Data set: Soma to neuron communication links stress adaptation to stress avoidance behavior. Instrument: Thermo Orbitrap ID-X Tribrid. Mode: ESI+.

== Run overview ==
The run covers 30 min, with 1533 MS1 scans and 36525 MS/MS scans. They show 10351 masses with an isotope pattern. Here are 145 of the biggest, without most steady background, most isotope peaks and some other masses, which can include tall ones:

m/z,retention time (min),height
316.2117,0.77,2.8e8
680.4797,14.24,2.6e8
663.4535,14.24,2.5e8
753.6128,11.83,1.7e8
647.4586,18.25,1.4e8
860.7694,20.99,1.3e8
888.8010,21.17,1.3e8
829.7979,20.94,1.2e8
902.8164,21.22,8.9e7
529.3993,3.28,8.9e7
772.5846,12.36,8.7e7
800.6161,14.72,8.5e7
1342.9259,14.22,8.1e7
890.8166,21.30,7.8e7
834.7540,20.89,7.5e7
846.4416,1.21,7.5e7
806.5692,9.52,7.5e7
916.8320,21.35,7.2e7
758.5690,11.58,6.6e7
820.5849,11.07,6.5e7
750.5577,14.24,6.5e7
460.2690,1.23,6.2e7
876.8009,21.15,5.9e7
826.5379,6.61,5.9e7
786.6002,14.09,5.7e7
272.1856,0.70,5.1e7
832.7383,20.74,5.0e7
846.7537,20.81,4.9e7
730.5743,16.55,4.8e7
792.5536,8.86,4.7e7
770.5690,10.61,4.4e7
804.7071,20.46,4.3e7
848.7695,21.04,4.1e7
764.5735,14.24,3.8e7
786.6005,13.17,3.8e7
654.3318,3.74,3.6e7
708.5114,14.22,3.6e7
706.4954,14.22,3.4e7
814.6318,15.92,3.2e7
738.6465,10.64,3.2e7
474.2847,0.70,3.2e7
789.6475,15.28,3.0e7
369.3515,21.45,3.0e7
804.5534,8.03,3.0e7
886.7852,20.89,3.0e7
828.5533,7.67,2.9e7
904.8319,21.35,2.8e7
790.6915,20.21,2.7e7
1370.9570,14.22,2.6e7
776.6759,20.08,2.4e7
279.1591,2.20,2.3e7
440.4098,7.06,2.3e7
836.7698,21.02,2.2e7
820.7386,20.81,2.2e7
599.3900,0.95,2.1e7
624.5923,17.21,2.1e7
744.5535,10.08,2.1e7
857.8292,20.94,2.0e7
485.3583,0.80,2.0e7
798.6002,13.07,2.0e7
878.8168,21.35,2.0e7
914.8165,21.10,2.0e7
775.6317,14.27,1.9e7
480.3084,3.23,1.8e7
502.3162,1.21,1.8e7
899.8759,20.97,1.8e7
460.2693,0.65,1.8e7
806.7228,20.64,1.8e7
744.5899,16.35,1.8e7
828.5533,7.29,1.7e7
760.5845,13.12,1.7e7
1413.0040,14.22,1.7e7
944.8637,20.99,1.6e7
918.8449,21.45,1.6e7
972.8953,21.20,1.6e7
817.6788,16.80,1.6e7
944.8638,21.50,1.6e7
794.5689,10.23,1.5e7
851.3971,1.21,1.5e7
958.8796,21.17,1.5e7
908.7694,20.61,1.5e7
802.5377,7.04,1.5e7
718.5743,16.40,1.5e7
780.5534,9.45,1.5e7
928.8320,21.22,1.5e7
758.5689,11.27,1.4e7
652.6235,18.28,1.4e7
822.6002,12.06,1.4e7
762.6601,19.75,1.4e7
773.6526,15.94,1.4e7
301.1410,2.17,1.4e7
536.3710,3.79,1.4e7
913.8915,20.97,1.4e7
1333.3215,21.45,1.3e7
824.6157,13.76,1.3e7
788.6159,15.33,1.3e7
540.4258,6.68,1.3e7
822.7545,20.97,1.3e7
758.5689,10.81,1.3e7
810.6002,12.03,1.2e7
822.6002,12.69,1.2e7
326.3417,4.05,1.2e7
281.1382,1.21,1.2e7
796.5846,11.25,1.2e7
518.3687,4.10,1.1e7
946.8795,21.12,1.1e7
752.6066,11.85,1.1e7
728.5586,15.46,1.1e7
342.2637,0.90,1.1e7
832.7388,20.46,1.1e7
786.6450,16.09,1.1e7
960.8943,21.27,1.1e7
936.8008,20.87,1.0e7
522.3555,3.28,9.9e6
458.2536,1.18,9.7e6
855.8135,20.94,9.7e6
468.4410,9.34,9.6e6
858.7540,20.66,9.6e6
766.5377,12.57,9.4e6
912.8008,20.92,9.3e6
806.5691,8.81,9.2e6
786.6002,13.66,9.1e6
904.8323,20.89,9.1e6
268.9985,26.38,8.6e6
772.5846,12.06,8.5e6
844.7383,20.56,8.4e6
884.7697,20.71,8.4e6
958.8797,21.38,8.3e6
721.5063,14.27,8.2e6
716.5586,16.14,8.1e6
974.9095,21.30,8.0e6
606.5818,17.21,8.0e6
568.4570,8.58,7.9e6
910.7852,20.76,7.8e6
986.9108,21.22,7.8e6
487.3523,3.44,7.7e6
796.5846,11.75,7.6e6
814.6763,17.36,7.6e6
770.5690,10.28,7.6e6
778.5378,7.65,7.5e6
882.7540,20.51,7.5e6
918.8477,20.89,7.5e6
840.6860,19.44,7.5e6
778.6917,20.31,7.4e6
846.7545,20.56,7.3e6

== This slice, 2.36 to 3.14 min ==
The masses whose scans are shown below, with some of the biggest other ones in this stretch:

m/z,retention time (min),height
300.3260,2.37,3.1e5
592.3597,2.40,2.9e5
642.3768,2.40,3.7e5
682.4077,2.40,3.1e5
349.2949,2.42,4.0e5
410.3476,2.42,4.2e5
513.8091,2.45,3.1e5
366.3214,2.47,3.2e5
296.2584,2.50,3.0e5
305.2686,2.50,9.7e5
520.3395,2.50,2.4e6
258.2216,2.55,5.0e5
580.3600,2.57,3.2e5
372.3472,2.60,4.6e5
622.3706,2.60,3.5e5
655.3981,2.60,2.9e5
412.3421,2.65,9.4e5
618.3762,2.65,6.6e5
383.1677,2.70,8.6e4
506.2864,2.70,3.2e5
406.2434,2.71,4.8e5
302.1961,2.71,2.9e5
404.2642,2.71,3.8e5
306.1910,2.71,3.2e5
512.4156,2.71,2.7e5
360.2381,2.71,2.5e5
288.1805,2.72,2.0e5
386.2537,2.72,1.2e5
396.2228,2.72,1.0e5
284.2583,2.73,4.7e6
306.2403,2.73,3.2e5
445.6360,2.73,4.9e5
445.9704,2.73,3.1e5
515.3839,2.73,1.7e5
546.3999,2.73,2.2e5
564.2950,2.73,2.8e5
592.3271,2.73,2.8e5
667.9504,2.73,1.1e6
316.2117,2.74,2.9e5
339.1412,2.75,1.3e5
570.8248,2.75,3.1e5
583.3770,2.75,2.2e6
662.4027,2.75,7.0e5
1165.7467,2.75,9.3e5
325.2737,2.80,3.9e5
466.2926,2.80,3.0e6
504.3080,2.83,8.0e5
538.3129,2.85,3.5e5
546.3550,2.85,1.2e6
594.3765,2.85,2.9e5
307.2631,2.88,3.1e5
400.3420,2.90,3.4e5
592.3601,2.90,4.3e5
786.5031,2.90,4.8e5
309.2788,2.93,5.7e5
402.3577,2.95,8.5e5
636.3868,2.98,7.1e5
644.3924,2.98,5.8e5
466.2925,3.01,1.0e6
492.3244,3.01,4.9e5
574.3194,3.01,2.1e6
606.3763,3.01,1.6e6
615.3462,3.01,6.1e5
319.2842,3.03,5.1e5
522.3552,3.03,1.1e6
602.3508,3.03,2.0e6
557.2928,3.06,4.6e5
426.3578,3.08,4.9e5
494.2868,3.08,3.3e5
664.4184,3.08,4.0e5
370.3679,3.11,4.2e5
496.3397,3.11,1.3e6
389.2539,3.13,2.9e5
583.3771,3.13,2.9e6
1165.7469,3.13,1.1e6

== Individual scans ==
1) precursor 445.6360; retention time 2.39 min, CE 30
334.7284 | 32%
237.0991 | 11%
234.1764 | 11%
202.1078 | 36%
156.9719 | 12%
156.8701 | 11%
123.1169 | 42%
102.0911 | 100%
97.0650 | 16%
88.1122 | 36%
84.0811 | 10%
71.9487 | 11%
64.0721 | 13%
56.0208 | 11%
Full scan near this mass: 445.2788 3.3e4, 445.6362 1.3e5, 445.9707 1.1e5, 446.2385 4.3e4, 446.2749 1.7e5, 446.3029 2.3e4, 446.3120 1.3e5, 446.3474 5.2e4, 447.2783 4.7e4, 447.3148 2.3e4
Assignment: By mass alone: 123.1169 C9H15+, 102.0911 C5H12NO+, 97.0650 C6H9O+, 88.1122 C5H14N+. The spectrum may be mixed.

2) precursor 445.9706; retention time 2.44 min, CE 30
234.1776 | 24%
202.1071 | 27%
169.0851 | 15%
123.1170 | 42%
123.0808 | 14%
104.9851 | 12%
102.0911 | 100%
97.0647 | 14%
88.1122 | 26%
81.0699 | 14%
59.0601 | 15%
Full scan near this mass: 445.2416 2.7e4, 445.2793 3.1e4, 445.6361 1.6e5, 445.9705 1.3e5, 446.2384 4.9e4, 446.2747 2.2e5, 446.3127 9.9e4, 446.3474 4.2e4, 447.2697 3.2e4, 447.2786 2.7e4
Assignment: By mass alone: 123.1170 C9H15+, 102.0911 C5H12NO+, 97.0647 C6H9O+, 88.1122 C5H14N+, 81.0699 C6H9+, 59.0601 C2H7N2+. The spectrum may be mixed.

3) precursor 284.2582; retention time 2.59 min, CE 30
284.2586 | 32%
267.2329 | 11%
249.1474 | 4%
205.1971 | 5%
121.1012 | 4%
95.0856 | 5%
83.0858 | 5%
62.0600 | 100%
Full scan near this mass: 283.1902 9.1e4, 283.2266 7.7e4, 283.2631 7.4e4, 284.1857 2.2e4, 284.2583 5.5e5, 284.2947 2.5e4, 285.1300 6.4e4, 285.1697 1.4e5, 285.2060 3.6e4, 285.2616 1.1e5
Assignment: Lipid: NAE 15:1 (C17H33NO2, [M+H]+).
Peak formulas, by exact mass: m/z 62.0600 C2H8NO+; m/z 83.0858 C6H11+; m/z 95.0856 C7H11+; m/z 121.1012 C9H13+; m/z 284.2586 C17H34NO2+ precursor

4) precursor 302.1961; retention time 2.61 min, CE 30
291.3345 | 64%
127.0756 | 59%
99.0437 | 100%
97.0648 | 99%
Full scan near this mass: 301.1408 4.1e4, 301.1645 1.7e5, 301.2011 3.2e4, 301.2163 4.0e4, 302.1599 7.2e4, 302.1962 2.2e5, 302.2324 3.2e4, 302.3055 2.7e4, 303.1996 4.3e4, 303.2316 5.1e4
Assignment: The ion is C15H28NO5+. Confidence 0.98.
Peak formulas, by exact mass: m/z 97.0648 C6H9O+; m/z 99.0437 C5H7O2+; m/z 127.0756 C7H11O2+

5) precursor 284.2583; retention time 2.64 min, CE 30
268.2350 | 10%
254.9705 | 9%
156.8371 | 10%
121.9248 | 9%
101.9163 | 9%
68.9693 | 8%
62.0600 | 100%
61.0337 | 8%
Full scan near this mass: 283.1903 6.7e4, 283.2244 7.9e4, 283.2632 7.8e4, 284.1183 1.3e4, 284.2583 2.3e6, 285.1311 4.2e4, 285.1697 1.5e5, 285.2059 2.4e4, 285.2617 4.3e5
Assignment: Lipid: NAE 15:1 (C17H33NO2, [M+H]+).
Peak formulas, by exact mass: m/z 62.0600 C2H8NO+

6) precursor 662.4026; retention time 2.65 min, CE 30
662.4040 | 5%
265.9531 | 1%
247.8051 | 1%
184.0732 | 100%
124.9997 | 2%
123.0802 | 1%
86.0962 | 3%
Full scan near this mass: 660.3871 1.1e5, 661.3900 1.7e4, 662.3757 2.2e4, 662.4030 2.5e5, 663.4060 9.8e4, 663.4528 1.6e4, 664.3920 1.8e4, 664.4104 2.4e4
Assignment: Ion C33H61NO10P+, likely [M+H]+ of C33H60NO10P; structure open. Confidence 0.83. Likely class: Glycerophospholipids. A better scan would help confirm this.
Peak formulas, by exact mass: m/z 184.0732 C5H15NO4P+; m/z 662.4040 C33H61NO10P+ precursor

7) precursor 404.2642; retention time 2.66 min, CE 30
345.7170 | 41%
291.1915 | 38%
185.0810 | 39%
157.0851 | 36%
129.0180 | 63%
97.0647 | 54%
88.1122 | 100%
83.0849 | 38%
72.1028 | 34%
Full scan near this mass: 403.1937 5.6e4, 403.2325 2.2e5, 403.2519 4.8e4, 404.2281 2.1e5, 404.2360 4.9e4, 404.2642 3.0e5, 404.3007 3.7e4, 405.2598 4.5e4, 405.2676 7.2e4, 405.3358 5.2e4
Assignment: Best ion formula, uncertain: C20H38NO7+. A better scan would help confirm this. Confidence 0.88. The spectrum may be mixed.
Peak formulas, by exact mass: m/z 83.0849 C6H11+; m/z 88.1122 C5H14N+; m/z 97.0647 C6H9O+; m/z 129.0180 C5H5O4+; m/z 157.0851 C8H13O3+; m/z 185.0810 C9H13O4+

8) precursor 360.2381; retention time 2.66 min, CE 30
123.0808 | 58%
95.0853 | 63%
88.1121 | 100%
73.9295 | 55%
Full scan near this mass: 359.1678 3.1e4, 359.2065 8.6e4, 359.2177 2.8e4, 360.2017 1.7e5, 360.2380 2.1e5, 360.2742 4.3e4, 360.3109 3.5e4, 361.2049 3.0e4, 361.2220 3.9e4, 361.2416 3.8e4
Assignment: The ion is C18H34NO6+. Confidence 0.92.
Peak formulas, by exact mass: m/z 88.1121 C5H14N+; m/z 95.0853 C7H11+; m/z 123.0808 C8H11O+

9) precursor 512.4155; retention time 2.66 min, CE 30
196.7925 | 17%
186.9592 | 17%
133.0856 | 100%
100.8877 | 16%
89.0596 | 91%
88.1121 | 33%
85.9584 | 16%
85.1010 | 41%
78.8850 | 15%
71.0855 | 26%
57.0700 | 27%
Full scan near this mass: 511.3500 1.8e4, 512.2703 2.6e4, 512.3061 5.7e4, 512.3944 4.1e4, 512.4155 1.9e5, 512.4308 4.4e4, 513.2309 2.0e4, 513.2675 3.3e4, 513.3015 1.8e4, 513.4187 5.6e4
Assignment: The ion is C26H58NO8+. Confidence 1.00.
Peak formulas, by exact mass: m/z 57.0700 C4H9+; m/z 71.0855 C5H11+; m/z 85.1010 C6H13+; m/z 89.0596 C4H9O2+; m/z 133.0856 C6H13O3+

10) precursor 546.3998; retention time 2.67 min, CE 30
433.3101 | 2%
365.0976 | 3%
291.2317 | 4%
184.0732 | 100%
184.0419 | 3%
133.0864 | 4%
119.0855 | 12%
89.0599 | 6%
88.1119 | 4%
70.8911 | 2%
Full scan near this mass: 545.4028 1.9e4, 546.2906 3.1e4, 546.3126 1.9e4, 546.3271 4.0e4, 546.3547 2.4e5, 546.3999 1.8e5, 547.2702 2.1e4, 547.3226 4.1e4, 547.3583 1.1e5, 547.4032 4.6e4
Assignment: By mass alone: 119.0855 C9H11+, 89.0599 C4H9O2+. The spectrum may be mixed.

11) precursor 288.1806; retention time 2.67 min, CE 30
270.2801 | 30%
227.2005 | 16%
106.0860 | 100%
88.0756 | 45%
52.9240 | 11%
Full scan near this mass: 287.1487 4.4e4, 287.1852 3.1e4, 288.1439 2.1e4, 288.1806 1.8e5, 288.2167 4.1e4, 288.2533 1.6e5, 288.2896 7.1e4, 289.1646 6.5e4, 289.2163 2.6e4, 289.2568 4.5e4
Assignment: Best ion formula, uncertain: C14H26NO5+. A better scan would help confirm this. Confidence 0.89. The spectrum may be mixed.
Peak formulas, by exact mass: m/z 88.0756 C4H10NO+; m/z 106.0860 C4H12NO2+

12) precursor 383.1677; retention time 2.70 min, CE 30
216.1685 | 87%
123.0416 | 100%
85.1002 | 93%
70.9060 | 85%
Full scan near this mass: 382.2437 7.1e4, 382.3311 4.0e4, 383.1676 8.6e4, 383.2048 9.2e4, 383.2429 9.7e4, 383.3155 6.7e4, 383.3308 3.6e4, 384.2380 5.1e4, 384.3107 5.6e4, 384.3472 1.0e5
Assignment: Ion C17H28NaO8+, likely [M+Na]+ of C17H28O8; structure open. Another ion of the same compound would help confirm this. Confidence 0.86. The spectrum may be mixed.
Peak formulas, by exact mass: m/z 85.1002 C6H13+; m/z 123.0416 C5H8NaO2+

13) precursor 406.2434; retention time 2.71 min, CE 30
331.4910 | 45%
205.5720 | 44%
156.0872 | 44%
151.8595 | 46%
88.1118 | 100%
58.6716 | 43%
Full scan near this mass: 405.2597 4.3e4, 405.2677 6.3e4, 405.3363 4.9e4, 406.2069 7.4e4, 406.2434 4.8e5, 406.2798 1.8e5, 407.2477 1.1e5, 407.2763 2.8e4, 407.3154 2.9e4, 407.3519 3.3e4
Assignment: Best ion formula, uncertain: C19H36NO8+. A better scan would help confirm this. Much of the strong signal is not assigned to this ion.

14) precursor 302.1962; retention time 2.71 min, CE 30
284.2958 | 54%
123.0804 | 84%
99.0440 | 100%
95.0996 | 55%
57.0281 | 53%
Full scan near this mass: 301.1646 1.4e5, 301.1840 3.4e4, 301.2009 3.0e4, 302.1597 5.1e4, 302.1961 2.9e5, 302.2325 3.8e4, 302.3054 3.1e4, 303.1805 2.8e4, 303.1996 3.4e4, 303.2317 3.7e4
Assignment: Best ion formula, uncertain: C15H28NO5+. Confidence 0.87.
Peak formulas, by exact mass: m/z 99.0440 C5H7O2+; m/z 123.0804 C8H11O+

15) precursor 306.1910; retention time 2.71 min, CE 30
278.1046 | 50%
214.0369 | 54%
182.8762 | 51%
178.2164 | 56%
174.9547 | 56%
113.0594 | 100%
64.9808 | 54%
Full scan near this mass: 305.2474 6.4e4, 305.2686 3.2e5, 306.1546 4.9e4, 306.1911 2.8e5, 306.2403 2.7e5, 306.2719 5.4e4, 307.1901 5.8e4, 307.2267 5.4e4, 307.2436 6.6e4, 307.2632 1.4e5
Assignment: Best ion formula, uncertain: C14H28NO6+. A better scan would help confirm this. The spectrum may be mixed.

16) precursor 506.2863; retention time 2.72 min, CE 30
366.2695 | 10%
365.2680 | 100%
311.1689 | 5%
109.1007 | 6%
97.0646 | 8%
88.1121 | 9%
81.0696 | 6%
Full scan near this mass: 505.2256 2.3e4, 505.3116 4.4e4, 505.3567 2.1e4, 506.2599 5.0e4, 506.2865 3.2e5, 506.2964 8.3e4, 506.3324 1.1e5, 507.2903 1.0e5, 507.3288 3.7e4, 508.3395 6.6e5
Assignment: Best ion formula, uncertain: C24H45NO8P+. Confidence 0.65.
Peak formulas, by exact mass: m/z 81.0696 C6H9+; m/z 88.1121 C5H14N+; m/z 97.0646 C6H9O+; m/z 109.1007 C8H13+; m/z 365.2680 C22H37O4+

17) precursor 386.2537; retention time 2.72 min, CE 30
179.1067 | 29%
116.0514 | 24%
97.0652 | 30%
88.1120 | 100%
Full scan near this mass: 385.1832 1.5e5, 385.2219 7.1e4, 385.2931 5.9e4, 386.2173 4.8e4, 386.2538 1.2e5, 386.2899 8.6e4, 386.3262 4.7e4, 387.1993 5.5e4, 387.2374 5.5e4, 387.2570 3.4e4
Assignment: Best ion formula, uncertain: C20H36NO6+. Confidence 0.89. The spectrum may be mixed.
Peak formulas, by exact mass: m/z 88.1120 C5H14N+; m/z 97.0652 C6H9O+; m/z 179.1067 C11H15O2+

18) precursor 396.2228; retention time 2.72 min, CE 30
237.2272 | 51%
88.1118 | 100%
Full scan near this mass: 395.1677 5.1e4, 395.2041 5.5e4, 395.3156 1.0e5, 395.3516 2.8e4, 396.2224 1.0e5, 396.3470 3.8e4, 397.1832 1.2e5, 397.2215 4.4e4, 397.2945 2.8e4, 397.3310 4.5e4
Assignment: Best ion formula, uncertain: C17H34NO9+. Another ion of the same compound would help confirm this. Confidence 0.79.
Peak formulas, by exact mass: m/z 88.1118 C5H14N+

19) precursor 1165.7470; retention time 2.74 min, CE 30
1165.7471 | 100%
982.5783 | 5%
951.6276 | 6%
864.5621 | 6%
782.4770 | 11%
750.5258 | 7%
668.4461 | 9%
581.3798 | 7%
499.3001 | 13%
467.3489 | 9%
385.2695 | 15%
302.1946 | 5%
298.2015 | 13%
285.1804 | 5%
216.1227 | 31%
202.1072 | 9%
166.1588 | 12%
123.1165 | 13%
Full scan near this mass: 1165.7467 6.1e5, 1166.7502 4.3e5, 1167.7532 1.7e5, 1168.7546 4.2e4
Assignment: By mass alone: 166.1588 C11H20N+, 123.1165 C9H15+.

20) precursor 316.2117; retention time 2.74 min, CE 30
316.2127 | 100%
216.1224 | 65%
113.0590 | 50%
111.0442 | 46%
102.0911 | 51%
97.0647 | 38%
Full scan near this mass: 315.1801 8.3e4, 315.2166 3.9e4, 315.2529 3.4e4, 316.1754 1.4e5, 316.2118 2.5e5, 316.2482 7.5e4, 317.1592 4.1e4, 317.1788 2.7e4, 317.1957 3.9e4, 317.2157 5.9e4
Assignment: The ion is C16H30NO5+. Confidence 0.97.
Peak formulas, by exact mass: m/z 97.0647 C6H9O+; m/z 102.0911 C5H12NO+; m/z 111.0442 C6H7O2+; m/z 113.0590 C6H9O2+; m/z 216.1224 C10H18NO4+; m/z 316.2127 C16H30NO5+ precursor
Candidates for C16H29NO5 [M+H]+, with the chance of each: COC(=O)CCC(=O)OCCN1C(C)(C)CC(O)CC1(C)C, p=0.18; not listed, p=0.82

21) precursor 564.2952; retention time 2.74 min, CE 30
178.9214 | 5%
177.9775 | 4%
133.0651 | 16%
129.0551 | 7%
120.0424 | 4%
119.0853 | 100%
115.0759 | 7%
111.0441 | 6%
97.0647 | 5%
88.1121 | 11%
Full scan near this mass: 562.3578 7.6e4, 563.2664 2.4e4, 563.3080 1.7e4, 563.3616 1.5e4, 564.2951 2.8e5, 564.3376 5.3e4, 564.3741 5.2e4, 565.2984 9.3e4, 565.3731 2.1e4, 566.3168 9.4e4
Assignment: Best ion formula, uncertain: C33H42NO7+. Confidence 0.60.
Peak formulas, by exact mass: m/z 97.0647 C6H9O+; m/z 111.0441 C6H7O2+; m/z 115.0759 C6H11O2+; m/z 119.0853 C9H11+; m/z 129.0551 C6H9O3+; m/z 133.0651 C9H9O+

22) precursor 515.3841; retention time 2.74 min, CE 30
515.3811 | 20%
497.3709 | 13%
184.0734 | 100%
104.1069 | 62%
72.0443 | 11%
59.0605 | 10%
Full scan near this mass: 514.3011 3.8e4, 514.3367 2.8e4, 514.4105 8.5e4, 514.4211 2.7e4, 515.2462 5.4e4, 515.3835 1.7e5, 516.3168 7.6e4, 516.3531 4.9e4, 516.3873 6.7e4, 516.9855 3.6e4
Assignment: By mass alone: 104.1069 C5H14NO+, 72.0443 C3H6NO+, 59.0605 C2H7N2+. Often a marker: 104.1069 (choline); isomers are possible.

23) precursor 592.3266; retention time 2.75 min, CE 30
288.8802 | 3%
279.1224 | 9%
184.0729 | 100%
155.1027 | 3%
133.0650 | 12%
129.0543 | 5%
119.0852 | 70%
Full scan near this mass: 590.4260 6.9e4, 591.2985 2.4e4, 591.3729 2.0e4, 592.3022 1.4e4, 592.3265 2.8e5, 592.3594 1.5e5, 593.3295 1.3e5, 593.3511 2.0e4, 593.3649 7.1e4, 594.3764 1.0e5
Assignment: Candidate ion formulas, none certain: C35H46NO7+, score 0.83. If right, neutral C35H45NO7, [M+H]+. Assuming C35H46NO7+: fragment formulas: 279.1224 C15H19O5+, 133.0650 C9H9O+, 129.0543 C6H9O3+, 119.0852 C9H11+.

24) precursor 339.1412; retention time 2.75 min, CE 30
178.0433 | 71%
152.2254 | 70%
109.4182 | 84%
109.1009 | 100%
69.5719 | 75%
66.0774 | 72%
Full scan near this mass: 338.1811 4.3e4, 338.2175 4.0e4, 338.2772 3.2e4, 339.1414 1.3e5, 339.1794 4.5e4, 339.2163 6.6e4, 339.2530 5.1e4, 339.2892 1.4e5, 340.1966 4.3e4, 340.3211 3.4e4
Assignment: The ion is C15H24NaO7+. Another ion of the same compound would help confirm this. Much of the strong signal is not assigned to this ion. The spectrum may be mixed.

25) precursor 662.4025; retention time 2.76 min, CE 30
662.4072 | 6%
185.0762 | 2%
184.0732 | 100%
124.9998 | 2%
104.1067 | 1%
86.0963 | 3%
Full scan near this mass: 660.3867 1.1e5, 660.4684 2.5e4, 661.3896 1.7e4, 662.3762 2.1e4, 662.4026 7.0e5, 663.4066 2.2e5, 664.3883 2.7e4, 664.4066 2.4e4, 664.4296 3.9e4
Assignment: Ion C33H61NO10P+, likely [M+H]+ of C33H60NO10P; structure open. Confidence 0.90.
Peak formulas, by exact mass: m/z 184.0732 C5H15NO4P+; m/z 662.4072 C33H61NO10P+ precursor

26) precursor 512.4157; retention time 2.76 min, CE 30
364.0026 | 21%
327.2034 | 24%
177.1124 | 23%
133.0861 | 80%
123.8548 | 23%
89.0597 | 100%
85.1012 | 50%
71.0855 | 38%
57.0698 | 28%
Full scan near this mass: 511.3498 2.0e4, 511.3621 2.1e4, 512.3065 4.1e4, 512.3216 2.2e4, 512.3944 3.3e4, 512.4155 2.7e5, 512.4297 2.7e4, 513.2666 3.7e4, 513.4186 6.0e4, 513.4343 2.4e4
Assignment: Tentatively Dodecylheptaglycol, CCCCCCCCCCCCOCCOCCOCCOCCOCCOCCOCCO or a related isomer (C26H54O8, [M+NH4]+). Confidence 0.51. Likely class: Organooxygen compounds.
Peak formulas, by exact mass: m/z 57.0698 C4H9+; m/z 71.0855 C5H11+; m/z 85.1012 C6H13+; m/z 89.0597 C4H9O2+; m/z 133.0861 C6H13O3+; m/z 177.1124 C8H17O4+

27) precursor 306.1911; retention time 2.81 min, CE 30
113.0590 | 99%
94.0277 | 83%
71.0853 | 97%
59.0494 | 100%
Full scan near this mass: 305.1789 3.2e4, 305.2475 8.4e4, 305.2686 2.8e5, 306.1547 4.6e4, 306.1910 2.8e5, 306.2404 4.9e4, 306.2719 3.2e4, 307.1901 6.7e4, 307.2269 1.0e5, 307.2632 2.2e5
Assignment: The ion is C14H28NO6+. Confidence 0.93.
Peak formulas, by exact mass: m/z 59.0494 C3H7O+; m/z 71.0853 C5H11+; m/z 94.0277 C5H4NO+; m/z 113.0590 C6H9O2+

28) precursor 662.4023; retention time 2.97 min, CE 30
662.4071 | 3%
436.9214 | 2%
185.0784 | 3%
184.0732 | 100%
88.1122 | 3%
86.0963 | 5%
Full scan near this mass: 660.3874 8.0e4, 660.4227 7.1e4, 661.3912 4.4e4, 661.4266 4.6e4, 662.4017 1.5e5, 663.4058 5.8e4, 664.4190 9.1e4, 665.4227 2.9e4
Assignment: Ion C33H61NO10P+, likely [M+H]+ of C33H60NO10P; structure open. Confidence 0.90. Likely class: Glycerophospholipids.
Peak formulas, by exact mass: m/z 86.0963 C5H12N+; m/z 184.0732 C5H15NO4P+; m/z 662.4071 C33H61NO10P+ precursor

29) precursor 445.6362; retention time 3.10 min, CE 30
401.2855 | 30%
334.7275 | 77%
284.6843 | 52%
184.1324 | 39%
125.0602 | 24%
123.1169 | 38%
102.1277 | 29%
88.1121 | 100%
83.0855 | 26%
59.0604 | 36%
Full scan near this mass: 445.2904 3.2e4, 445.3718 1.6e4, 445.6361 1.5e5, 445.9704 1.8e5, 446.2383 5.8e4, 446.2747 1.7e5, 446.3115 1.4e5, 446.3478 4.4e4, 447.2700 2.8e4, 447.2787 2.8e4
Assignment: By mass alone: 123.1169 C9H15+, 102.1277 C6H16N+, 88.1121 C5H14N+, 83.0855 C6H11+, 59.0604 C2H7N2+. The spectrum may be mixed.

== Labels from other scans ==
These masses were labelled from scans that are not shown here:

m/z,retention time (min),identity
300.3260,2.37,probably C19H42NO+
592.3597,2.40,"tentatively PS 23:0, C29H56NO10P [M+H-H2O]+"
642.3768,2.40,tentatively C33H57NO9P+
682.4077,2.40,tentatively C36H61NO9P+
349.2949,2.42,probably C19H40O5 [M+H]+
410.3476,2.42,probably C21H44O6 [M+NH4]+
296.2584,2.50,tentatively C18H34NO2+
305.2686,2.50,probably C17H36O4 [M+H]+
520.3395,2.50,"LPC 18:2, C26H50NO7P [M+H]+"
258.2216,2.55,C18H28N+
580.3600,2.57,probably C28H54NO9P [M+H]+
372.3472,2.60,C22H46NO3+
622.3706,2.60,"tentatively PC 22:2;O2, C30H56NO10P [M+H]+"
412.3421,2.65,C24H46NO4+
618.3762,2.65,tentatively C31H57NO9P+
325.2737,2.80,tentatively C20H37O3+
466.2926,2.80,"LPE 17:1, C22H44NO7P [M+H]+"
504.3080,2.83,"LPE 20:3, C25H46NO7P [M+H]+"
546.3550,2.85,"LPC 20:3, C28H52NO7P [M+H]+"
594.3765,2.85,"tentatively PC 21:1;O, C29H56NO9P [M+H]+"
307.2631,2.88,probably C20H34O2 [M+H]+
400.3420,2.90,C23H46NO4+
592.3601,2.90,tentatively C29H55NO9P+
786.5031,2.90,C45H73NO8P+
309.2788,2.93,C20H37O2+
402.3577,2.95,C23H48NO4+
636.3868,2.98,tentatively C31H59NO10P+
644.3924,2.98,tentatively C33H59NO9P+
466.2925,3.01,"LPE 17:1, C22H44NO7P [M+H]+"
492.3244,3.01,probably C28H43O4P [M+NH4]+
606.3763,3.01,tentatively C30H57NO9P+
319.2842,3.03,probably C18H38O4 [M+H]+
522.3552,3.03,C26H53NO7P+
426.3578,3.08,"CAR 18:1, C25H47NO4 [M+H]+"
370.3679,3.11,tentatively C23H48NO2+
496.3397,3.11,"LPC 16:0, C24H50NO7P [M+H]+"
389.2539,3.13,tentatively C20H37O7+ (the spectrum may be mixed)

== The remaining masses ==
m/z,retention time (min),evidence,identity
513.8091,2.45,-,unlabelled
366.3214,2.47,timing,probably [M+NH4]+ of the molecule that gives 349.2949 (C19H40O5)
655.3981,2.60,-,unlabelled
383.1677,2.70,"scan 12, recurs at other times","probably C17H28O8 [M+Na]+ (the spectrum may be mixed) (perhaps background, or a peak's tail)"
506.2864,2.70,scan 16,tentatively C24H45NO8P+
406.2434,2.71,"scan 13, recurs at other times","tentatively C19H36NO8+ (the spectrum may be mixed) (perhaps background, or a peak's tail)"
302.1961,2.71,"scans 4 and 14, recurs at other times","C15H28NO5+ (perhaps background, or a peak's tail)"
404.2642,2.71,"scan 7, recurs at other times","tentatively C20H38NO7+ (the spectrum may be mixed) (perhaps background, or a peak's tail)"
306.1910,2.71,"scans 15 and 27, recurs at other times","tentatively C14H28NO6+ (the spectrum may be mixed) (perhaps background, or a peak's tail)"
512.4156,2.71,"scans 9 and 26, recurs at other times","tentatively Dodecylheptaglycol or an isomer, C26H54O8 [M+NH4]+, usually a lab contaminant (perhaps background, or a peak's tail)"
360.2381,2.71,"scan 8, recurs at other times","C18H34NO6+ (perhaps background, or a peak's tail)"
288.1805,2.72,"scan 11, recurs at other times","tentatively C14H26NO5+ (the spectrum may be mixed) (perhaps background, or a peak's tail)"
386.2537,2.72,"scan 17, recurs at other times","tentatively C20H36NO6+ (the spectrum may be mixed) (perhaps background, or a peak's tail)"
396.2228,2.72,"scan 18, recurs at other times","tentatively C17H34NO9+ (perhaps background, or a peak's tail)"
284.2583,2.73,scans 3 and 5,"NAE 15:1, C17H33NO2 [M+H]+"
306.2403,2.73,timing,probably [M+Na]+ of the molecule that gives 284.2583 (NAE 15:1)
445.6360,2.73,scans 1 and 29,unlabelled
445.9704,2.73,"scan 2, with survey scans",probably an isotope peak of 445.6360
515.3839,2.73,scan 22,unlabelled
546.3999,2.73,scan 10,unlabelled
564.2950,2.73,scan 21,tentatively C33H42NO7+
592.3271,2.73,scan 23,unlabelled
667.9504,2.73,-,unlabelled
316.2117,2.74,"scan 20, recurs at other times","C16H30NO5+ (perhaps background, or a peak's tail)"
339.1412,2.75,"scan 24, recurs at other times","probably C15H24NaO7+ (the spectrum may be mixed) (perhaps background, or a peak's tail)"
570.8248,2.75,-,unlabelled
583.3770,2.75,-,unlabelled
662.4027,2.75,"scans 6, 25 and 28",probably C33H60NO10P [M+H]+
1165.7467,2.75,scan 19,unlabelled
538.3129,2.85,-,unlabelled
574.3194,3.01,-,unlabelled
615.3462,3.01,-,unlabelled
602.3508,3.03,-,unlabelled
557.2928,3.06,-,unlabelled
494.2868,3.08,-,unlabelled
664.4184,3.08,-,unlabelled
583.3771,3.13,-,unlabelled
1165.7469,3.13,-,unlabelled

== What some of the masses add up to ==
- At 2.42 min, 2 masses probably come from one molecule, C19H40O5: 349.2949 [M+H]+ and 366.3214 [M+NH4]+.
- At 2.73 min, 2 masses probably come from one molecule, NAE 15:1 (C17H33NO2): 284.2583 [M+H]+ and 306.2403 [M+Na]+.